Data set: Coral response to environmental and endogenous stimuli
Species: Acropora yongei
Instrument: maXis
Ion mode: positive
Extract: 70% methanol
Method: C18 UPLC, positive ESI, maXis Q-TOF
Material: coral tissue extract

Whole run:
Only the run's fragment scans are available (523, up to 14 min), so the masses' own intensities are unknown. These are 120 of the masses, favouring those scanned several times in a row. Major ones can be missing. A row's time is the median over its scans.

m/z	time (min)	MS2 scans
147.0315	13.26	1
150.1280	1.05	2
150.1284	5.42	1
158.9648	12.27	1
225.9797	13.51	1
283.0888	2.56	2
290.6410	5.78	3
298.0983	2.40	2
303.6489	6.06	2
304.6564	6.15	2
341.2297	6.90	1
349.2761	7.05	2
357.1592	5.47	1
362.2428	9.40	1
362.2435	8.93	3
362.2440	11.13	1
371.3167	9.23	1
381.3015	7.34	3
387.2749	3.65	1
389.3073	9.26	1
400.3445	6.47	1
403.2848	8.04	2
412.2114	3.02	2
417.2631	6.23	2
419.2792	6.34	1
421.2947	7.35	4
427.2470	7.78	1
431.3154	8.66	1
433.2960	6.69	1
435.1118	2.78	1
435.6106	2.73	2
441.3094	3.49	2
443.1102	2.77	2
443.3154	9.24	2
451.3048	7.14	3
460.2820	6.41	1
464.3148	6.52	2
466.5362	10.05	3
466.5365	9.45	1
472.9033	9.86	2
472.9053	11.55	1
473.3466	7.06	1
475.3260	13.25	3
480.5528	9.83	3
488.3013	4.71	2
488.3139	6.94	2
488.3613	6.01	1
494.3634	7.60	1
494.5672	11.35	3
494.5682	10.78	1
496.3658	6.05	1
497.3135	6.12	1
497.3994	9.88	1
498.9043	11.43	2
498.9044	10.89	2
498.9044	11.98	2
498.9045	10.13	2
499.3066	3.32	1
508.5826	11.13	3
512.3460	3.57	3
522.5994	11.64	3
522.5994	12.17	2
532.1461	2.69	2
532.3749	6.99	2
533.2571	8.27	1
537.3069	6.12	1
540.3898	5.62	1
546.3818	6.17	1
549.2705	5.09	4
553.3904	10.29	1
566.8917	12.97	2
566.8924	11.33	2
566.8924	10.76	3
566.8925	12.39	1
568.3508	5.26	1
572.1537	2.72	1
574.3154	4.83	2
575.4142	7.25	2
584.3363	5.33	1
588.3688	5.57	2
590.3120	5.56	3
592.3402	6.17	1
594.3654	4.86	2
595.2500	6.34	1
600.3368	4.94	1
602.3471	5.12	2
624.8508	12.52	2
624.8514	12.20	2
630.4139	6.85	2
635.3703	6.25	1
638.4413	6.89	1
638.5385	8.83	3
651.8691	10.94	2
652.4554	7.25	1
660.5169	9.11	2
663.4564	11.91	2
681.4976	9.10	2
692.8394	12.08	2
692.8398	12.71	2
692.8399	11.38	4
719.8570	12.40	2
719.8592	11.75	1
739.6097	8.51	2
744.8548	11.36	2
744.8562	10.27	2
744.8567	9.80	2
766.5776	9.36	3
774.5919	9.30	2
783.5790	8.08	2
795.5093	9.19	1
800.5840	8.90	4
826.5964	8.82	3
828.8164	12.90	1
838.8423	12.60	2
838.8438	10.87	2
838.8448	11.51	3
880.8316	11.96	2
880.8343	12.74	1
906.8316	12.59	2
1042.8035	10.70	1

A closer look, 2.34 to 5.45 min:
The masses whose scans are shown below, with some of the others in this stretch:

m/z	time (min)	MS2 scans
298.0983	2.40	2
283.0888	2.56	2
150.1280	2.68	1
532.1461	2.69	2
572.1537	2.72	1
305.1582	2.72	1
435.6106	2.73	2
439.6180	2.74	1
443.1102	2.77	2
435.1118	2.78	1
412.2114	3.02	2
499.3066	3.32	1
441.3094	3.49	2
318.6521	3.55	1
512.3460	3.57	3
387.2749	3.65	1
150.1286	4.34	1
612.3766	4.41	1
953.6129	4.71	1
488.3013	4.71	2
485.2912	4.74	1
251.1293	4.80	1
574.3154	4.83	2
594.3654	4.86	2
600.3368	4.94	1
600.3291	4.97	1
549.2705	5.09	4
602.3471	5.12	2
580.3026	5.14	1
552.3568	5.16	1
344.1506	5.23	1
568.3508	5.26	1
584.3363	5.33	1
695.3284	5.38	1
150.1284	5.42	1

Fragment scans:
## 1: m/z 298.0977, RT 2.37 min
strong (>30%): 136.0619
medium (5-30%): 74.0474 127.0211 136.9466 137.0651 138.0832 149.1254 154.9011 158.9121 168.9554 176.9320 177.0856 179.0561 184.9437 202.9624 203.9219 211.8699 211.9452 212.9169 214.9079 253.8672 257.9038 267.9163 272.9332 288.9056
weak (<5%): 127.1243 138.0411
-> [M+H]+ of C11H15N5O3S; best candidate, uncertain: 5'-methylthioadenosine, CSCC1OC(n2cnc3c(N)ncnc32)C(O)C1O. This scan alone may not settle the call.
Peak assignments: 127.0211 C6H7OS+ | 136.0619 C5H6N5+ | 179.0561 C7H7N4O2+
Candidates for C11H15N5O3S [M+H]+, with the chance of each: 67% 5'-methylthioadenosine, CSCC1OC(n2cnc3c(N)ncnc32)C(O)C1O | 33% none of these

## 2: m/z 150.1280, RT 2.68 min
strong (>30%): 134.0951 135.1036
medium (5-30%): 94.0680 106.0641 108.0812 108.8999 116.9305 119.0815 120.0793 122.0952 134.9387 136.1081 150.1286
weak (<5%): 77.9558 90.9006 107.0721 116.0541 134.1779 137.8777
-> Tentative composition C10H16N+.
Peak assignments: 106.0641 C7H8N+ (C3H8 lost) | 108.0812 C7H10N+ (C3H6 lost) | 120.0793 C8H10N+ (C2H6 lost) | 122.0952 C8H12N+ (C2H4 lost) | 134.0951 C9H12N+ (CH4 lost) | 150.1286 precursor

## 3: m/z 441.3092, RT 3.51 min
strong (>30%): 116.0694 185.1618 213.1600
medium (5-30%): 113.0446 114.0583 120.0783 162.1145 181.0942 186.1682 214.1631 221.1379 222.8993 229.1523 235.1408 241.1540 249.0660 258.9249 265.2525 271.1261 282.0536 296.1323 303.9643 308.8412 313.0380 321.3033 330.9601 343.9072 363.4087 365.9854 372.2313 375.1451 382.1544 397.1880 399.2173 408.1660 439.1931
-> The ion is C22H41N4O5+. This scan alone may not settle the call. Much of the strong signal is not assigned to this ion.

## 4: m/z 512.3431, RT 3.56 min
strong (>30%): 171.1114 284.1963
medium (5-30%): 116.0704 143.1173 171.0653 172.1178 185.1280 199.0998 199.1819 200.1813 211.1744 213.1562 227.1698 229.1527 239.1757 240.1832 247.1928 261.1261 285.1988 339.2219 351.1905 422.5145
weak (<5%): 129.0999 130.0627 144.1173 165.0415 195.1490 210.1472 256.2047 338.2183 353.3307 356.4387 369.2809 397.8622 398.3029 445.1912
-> Ion C25H46N5O6+, likely [M+H]+ of C25H45N5O6; structure open. This scan alone may not settle the call.
Peak assignments: 116.0704 C5H10NO2+ | 143.1173 C7H15N2O+ | 165.0415 C6H5N4O2+ | 172.1178 C6H14N5O+ | 185.1280 C9H17N2O2+ | 195.1490 C11H19N2O+ | 199.1819 C11H23N2O+ | 229.1527 C11H21N2O3+ | 239.1757 C13H23N2O2+ | 240.1832 C11H22N5O+ | 284.1963 C14H26N3O3+ | 338.2183 C16H28N5O3+ | 339.2219 C13H31N4O6+ | 351.1905 C18H27N2O5+ | 353.3307 C20H41N4O+ | 398.3029 C21H40N3O4+

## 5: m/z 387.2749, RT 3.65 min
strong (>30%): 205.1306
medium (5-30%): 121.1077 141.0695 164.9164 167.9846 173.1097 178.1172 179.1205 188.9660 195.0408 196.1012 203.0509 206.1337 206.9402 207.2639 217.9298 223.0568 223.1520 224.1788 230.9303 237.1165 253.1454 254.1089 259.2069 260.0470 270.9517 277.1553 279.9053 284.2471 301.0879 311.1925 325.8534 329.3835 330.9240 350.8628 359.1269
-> The ion is C20H36N4NaO2+. This scan alone may not settle the call. Much of the strong signal is not assigned to this ion.

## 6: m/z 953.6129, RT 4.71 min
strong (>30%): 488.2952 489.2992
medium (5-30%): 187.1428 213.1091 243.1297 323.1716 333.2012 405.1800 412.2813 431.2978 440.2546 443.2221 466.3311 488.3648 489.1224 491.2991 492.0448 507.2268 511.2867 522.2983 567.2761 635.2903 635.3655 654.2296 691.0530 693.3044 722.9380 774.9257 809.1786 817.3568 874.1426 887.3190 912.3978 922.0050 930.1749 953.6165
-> Tentative composition C52H86N2NaO12+.
Peak assignments: 187.1428 C9H19N2O2+ | 243.1297 C9H20N2NaO4+ | 953.6165 precursor

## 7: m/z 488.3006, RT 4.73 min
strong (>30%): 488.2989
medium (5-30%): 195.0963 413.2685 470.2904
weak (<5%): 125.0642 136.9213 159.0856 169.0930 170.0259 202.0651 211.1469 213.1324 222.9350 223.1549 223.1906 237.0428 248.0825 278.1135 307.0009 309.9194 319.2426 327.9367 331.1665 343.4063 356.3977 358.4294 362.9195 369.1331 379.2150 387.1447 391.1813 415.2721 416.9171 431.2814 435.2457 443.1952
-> Tentative composition C26H43NNaO6+. This scan alone may not settle the call.

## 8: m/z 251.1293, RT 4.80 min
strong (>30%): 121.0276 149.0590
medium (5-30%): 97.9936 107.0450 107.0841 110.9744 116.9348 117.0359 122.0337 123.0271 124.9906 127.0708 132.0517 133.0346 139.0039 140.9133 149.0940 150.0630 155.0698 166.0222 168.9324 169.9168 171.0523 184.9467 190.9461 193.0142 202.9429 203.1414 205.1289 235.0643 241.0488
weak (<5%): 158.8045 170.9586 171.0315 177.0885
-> Tentative composition C14H19O4+.

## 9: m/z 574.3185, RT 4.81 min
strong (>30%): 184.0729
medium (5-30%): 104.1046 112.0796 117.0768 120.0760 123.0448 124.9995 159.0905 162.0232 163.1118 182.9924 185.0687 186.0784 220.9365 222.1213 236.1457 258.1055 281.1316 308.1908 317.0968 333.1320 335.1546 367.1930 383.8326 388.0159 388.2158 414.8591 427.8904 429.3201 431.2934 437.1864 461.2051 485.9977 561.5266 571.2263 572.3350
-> Tentative composition C28H49NO9P+. This scan alone may not settle the call.
Peak assignments: 123.0448 C7H7O2+ | 124.9995 C2H6O4P+ | 163.1118 C11H15O+ | 184.0729 C5H15NO4P+ | 236.1457 C17H18N+ | 317.0968 C10H22O9P+ | 333.1320 C11H26O9P+ | 429.3201 C24H45O6+ | 431.2934 C23H44O5P+ | 461.2051 C25H34O6P+

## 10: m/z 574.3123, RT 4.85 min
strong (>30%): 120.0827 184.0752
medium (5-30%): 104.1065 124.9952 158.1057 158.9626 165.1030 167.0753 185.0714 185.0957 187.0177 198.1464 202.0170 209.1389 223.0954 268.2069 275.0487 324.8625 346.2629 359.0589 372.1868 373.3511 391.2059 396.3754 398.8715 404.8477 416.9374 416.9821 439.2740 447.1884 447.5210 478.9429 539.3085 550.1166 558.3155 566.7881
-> Tentative composition C28H49NO9P+.
Peak assignments: 104.1065 C5H14NO+ | 198.1464 C11H20NO2+ | 209.1389 C9H21O5+ | 223.0954 C12H15O4+ | 268.2069 C19H26N+ | 391.2059 C15H36O9P+
Candidates for C28H50NO10P [M+H-H2O]+, with the chance of each: 12% 2-(prostaglandin E2)-glycero-3-phosphocholine, CCCCCC(O)C=CC1C(O)CC(=O)C1CC=CCCCC(=O)OC(CO)COP(=O)([O-])OCC[N+](C)(C)C | 8% 2-(prostaglandin H2)-glycero-3-phosphocholine, CCCCCC(O)C=CC1C2CC(OO2)C1CC=CCCCC(=O)OC(CO)COP(=O)([O-])OCC[N+](C)(C)C | 80% none of these

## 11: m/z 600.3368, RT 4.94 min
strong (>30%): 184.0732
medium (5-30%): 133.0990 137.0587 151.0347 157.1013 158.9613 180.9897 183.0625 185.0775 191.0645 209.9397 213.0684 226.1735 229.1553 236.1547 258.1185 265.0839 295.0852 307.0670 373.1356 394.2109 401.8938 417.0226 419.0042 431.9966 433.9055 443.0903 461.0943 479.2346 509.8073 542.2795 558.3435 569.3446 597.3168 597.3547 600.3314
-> Tentative composition C30H51NO9P+. This scan alone may not settle the call.
Peak assignments: 137.0587 C8H9O2+ | 157.1013 C12H13+ | 180.9897 C4H6O6P+ | 184.0732 C5H15NO4P+ | 479.2346 C22H40O9P+ | 600.3314 precursor

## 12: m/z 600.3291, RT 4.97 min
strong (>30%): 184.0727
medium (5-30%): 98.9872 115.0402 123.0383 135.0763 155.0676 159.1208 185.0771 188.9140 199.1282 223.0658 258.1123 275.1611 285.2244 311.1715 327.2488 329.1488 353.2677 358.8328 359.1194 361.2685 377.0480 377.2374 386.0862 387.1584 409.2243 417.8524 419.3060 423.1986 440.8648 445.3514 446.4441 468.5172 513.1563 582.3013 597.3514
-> Tentative composition C30H51NO9P+.
Peak assignments: 115.0402 C5H7O3+ | 184.0727 C5H15NO4P+ | 275.1611 C17H23O3+ | 285.2244 C20H29O+ | 353.2677 C21H37O4+ | 387.1584 C18H28O7P+

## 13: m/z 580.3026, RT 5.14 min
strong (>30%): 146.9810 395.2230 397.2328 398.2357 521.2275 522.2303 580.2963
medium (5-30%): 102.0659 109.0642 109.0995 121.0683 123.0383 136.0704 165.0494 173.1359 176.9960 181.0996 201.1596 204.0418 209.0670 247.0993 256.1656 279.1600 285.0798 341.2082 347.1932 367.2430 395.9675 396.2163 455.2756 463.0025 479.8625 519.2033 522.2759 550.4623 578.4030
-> Tentative composition C28H48NNaO8P+. This ion alone may not settle the call.
Peak assignments: 146.9810 C2H5NaO4P+ | 279.1600 C16H23O4+ | 347.1932 C15H33NaO5P+ | 521.2275 C25H39NaO8P+ (C3H9N lost) | 580.2963 precursor

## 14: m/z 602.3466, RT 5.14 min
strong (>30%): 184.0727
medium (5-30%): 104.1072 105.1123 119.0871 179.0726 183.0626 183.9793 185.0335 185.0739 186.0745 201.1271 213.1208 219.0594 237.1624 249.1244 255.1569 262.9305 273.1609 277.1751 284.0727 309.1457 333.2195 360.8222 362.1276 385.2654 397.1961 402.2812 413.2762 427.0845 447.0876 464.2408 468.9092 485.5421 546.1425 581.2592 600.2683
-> Tentatively the lipid PC 22:4;O (C30H52NO9P, [M+H]+).
Peak assignments: 104.1072 C5H14NO+ | 119.0871 C9H11+ | 184.0727 C5H15NO4P+ | 201.1271 C14H17O+ | 255.1569 C14H23O4+ | 333.2195 C17H34O4P+ | 397.1961 C17H34O8P+ | 464.2408 C21H39NO8P+

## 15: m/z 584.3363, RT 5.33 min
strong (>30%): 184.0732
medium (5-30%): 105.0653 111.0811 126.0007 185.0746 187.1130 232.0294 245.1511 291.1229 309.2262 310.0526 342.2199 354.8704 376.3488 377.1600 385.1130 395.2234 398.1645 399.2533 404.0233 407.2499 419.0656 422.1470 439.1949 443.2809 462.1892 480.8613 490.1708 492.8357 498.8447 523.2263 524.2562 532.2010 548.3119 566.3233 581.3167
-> Tentatively the lipid PC 22:4;O (C30H52NO9P, [M+H-H2O]+). This scan alone may not settle the call.
Peak assignments: 111.0811 C7H11O+ | 184.0732 C5H15NO4P+ | 187.1130 C13H15O+ | 245.1511 C16H21O2+ | 342.2199 C18H33NO3P+ | 548.3119 C30H47NO6P+ (2 H2O lost) | 566.3233 C30H49NO7P+ (H2O lost)

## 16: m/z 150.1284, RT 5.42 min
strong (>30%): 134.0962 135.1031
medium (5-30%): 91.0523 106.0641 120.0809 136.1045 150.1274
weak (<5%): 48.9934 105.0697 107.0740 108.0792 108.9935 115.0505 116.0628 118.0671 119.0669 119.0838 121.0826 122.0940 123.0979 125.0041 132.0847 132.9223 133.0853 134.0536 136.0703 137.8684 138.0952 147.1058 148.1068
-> The ion is C10H16N+. Class: Pyridines and derivatives. This scan alone may not settle the call.
Peak assignments: 91.0523 C7H7+ (C3H9N lost) | 106.0641 C7H8N+ (C3H8 lost) | 120.0809 C8H10N+ (C2H6 lost) | 134.0962 C9H12N+ (CH4 lost) | 150.1274 precursor

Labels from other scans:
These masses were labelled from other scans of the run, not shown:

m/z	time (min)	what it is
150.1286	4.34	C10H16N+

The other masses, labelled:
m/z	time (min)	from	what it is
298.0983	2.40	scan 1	tentatively 5'-methylthioadenosine, C11H15N5O3S [M+H]+
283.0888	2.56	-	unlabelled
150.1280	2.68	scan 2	tentatively C10H16N+
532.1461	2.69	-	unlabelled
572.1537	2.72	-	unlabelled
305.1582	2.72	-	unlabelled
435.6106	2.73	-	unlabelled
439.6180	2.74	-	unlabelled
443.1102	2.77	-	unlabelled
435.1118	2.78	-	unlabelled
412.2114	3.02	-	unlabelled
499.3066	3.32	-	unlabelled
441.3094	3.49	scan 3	probably C22H41N4O5+ (the spectrum may be mixed)
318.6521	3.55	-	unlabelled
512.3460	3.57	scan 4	probably C25H45N5O6 [M+H]+
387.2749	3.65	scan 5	probably C20H36N4NaO2+ (the spectrum may be mixed)
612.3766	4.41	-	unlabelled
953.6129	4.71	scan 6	tentatively C52H86N2NaO12+
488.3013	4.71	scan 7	tentatively C26H43NNaO6+
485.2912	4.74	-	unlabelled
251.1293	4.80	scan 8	tentatively C14H19O4+
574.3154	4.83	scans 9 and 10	tentatively C28H49NO9P+
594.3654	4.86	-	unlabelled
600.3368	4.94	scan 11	tentatively C30H51NO9P+
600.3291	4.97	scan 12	tentatively C30H51NO9P+
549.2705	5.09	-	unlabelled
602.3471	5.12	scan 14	tentatively PC 22:4;O, C30H52NO9P [M+H]+
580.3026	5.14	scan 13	tentatively C28H48NNaO8P+
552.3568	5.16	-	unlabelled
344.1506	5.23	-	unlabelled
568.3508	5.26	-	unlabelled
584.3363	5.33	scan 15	tentatively PC 22:4;O, C30H52NO9P [M+H-H2O]+
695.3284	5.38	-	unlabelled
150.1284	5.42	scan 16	probably C10H16N+